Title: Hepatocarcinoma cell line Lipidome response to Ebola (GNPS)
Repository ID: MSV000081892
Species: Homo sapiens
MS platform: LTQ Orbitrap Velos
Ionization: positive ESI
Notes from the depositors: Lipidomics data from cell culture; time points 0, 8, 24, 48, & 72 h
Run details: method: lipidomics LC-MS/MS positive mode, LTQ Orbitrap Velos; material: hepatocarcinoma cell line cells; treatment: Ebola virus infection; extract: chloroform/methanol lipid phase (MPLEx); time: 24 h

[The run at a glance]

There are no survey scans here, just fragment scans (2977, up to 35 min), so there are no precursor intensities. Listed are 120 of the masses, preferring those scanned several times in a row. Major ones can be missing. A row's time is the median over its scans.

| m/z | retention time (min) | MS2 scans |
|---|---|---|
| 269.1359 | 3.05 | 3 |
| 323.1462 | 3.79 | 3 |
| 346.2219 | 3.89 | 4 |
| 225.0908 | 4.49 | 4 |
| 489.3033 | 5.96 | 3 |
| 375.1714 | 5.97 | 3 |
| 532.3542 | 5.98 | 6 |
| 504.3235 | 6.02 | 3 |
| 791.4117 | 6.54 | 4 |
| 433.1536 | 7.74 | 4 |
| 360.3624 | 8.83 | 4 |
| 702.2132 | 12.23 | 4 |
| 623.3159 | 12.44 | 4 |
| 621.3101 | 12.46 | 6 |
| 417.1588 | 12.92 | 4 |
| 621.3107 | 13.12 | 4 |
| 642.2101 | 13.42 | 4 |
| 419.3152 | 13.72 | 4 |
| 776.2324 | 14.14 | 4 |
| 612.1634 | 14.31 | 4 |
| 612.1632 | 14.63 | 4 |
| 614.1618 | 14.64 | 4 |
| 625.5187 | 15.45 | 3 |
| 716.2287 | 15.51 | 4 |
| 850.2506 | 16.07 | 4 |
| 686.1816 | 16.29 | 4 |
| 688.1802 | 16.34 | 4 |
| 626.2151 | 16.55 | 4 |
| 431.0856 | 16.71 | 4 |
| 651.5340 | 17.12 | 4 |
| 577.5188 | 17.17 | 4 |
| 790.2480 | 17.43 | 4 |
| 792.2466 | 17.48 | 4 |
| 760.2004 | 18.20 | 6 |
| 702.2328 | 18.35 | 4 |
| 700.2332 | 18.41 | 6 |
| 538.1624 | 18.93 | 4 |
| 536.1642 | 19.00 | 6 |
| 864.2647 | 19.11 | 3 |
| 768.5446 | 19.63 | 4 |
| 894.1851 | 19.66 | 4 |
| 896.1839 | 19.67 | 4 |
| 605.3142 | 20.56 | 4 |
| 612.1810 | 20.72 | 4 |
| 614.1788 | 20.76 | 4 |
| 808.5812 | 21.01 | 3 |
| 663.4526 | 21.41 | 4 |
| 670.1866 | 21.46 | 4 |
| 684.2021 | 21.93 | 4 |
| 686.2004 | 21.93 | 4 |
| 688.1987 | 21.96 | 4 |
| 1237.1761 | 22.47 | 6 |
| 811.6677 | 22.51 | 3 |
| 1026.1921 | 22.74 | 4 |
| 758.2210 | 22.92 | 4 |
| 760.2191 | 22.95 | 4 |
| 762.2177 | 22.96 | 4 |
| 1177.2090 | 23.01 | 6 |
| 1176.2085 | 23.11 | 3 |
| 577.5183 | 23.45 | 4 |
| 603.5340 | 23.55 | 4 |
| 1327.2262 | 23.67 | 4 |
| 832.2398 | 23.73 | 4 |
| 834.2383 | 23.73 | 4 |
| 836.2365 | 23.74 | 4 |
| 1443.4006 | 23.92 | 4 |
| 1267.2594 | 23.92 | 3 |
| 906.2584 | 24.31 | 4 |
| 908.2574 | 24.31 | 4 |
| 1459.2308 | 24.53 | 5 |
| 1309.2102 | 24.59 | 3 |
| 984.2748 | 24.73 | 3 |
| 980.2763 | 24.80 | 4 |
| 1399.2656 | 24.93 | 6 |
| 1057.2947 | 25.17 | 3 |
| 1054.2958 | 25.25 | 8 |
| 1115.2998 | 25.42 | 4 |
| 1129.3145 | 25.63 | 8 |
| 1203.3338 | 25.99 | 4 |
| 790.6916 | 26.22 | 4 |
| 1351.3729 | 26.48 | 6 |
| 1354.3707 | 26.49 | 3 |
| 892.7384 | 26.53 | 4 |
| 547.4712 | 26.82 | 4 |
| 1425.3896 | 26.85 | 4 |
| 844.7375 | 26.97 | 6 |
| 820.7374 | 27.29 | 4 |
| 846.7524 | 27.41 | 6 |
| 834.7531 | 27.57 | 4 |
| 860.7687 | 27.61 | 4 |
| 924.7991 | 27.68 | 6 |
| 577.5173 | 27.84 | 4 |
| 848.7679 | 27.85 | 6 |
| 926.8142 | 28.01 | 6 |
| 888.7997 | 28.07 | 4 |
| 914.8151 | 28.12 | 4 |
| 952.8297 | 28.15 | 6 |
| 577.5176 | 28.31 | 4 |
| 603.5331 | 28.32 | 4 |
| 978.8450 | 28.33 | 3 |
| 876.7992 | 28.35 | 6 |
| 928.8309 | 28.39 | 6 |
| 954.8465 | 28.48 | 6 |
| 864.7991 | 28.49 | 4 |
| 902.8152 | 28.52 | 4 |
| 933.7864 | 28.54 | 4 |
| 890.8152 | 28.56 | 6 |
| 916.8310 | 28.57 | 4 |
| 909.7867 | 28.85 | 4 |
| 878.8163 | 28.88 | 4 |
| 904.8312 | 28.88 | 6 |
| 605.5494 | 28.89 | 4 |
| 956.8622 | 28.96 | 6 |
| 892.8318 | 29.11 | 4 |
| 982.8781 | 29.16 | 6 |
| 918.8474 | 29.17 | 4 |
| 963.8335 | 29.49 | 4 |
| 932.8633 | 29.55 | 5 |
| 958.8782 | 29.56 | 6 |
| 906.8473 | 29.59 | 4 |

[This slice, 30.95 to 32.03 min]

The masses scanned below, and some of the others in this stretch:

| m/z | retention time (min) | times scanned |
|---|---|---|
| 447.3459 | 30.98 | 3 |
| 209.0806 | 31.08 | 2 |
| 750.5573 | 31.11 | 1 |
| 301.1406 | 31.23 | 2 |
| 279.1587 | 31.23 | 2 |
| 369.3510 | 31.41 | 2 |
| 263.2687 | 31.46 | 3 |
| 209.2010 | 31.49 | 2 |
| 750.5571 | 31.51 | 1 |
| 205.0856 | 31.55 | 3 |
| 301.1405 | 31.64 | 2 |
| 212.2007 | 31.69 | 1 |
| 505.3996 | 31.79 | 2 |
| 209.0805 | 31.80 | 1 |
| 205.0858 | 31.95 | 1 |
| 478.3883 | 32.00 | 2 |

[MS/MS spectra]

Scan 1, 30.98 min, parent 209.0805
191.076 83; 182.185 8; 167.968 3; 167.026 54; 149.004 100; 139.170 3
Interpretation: Ion formula C11H13O4+; adduct and structure open. This scan alone may not settle the call. Some main peaks are unassigned, so the spectrum may be mixed.

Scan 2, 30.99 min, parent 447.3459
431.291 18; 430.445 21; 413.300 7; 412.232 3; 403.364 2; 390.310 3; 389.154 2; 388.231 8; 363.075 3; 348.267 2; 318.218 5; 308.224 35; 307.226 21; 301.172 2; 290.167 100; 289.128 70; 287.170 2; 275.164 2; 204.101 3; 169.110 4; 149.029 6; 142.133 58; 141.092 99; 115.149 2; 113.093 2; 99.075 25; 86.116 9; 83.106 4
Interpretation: Best ion formula, uncertain: C28H47O4+. Some main peaks are unassigned, so the spectrum may be mixed.

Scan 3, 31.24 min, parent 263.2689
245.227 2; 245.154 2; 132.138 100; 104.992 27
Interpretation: Best ion formula, uncertain: C14H35N2O2+.
Peaks:
132.138: C7H18NO+

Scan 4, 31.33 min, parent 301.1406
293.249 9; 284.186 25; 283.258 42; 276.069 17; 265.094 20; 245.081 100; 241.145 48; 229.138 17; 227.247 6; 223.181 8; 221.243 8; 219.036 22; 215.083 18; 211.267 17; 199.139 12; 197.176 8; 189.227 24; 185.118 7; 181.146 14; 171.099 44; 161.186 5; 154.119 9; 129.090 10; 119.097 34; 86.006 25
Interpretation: Best ion formula, uncertain: C16H22NaO4+.

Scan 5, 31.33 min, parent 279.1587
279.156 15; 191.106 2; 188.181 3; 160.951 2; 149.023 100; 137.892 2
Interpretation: Ion C16H23O4+, likely [M+H]+ of C16H22O4; structure open. Class: Benzene and substituted derivatives.
Structure candidates for C16H22O4 [M+H]+, most likely first:
Dibutyl phthalate, CCCCOC(=O)c1ccccc1C(=O)OCCCC, p=0.27
Diisobutyl phthalate, CC(C)COC(=O)c1ccccc1C(=O)OCC(C)C, p=0.08
Octyl hydrogen phthalate, CCCCCCCCOC(=O)c1ccccc1C(=O)O, p=0.06
other, p=0.59
Peaks:
149.023: C8H5O3+
279.156: precursor

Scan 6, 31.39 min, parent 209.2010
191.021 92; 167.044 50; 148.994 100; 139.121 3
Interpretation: Reads as siloxane background ion. This scan alone may not settle the call.

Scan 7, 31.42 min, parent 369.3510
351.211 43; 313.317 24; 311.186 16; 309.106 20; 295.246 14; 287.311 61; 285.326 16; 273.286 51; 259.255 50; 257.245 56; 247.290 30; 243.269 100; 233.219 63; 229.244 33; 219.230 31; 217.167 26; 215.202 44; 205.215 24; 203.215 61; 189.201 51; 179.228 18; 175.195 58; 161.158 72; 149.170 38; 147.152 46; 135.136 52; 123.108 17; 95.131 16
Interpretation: Ion formula C27H45+; adduct and structure open. This scan alone may not settle the call. Some main peaks are unassigned, so the spectrum may be mixed.

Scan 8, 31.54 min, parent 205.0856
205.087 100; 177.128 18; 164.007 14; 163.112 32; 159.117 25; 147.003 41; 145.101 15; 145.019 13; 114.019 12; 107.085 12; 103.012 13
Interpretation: Best ion formula, uncertain: C12H13O3+. This scan alone may not settle the call.

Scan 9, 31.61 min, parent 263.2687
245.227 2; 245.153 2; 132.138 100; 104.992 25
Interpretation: Best ion formula, uncertain: C14H35N2O2+.
Peaks:
132.138: C7H18NO+

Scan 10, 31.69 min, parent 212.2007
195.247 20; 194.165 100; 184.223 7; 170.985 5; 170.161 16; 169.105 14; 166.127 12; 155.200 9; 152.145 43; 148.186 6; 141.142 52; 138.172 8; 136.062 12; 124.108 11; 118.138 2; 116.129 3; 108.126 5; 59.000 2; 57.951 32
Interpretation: Best ion formula, uncertain: C13H26NO+. This scan alone may not settle the call. Some main peaks are unassigned, so the spectrum may be mixed.

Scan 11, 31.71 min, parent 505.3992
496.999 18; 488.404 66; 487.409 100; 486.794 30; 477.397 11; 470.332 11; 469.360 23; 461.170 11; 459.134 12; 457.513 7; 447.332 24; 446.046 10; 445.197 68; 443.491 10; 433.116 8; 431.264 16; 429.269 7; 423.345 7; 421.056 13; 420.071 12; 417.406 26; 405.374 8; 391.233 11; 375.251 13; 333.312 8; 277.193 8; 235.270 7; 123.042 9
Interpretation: Best ion formula, uncertain: C30H53N2O4+. This scan alone may not settle the call. Some main peaks are unassigned, so the spectrum may be mixed.

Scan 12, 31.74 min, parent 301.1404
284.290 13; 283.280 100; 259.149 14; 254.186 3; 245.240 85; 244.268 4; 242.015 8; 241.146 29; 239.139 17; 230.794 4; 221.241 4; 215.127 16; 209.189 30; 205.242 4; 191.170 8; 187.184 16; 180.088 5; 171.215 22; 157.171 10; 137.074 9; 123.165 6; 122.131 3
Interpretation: Best ion formula, uncertain: C16H22NaO4+. This scan alone may not settle the call.

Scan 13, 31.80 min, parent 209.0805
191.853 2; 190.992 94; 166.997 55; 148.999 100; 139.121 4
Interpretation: Best ion formula, uncertain: C11H13O4+. This scan alone may not settle the call. Some main peaks are unassigned, so the spectrum may be mixed.

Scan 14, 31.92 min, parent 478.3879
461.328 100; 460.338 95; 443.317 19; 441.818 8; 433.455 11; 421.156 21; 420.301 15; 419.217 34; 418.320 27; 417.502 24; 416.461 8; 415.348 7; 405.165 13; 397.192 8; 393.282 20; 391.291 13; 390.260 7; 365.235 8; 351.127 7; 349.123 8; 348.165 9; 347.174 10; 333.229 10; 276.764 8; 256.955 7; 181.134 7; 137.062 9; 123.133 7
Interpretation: Best ion formula, uncertain: C29H52NO4+. This scan alone may not settle the call. Some main peaks are unassigned, so the spectrum may be mixed.

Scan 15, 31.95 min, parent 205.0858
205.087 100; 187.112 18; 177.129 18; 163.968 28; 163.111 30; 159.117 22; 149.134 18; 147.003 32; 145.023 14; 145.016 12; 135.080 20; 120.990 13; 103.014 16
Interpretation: Best ion formula, uncertain: C12H13O3+. The call may need more than this one scan.

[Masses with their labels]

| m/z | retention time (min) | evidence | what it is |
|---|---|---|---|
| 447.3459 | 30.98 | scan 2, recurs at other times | tentatively C28H47O4+ (the spectrum may be mixed) (perhaps background, or a peak's tail) |
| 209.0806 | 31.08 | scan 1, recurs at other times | probably C11H13O4+ (the spectrum may be mixed) (perhaps background, or a peak's tail) |
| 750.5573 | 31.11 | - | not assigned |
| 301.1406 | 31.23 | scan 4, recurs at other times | tentatively C16H22NaO4+ (perhaps background, or a peak's tail) |
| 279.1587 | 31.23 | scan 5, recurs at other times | probably C16H22O4 [M+H]+ (perhaps background, or a peak's tail) |
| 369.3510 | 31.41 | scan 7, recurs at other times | probably C27H45+ (the spectrum may be mixed) (perhaps background, or a peak's tail) |
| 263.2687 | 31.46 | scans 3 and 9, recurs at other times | tentatively C14H35N2O2+ (perhaps background, or a peak's tail) |
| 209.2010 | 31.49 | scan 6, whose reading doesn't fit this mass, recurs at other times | not assigned (perhaps background, or a peak's tail) |
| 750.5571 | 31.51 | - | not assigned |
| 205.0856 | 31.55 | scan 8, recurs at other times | tentatively C12H13O3+ (perhaps background, or a peak's tail) |
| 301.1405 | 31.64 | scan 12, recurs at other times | tentatively C16H22NaO4+ (perhaps background, or a peak's tail) |
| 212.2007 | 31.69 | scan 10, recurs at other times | tentatively C13H26NO+ (the spectrum may be mixed) (perhaps background, or a peak's tail) |
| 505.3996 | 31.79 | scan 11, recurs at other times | tentatively C30H53N2O4+ (the spectrum may be mixed) (perhaps background, or a peak's tail) |
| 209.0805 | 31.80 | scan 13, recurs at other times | tentatively C11H13O4+ (the spectrum may be mixed) (perhaps background, or a peak's tail) |
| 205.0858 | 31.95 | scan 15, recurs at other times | tentatively C12H13O3+ (perhaps background, or a peak's tail) |
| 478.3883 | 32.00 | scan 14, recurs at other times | tentatively C29H52NO4+ (the spectrum may be mixed) (perhaps background, or a peak's tail) |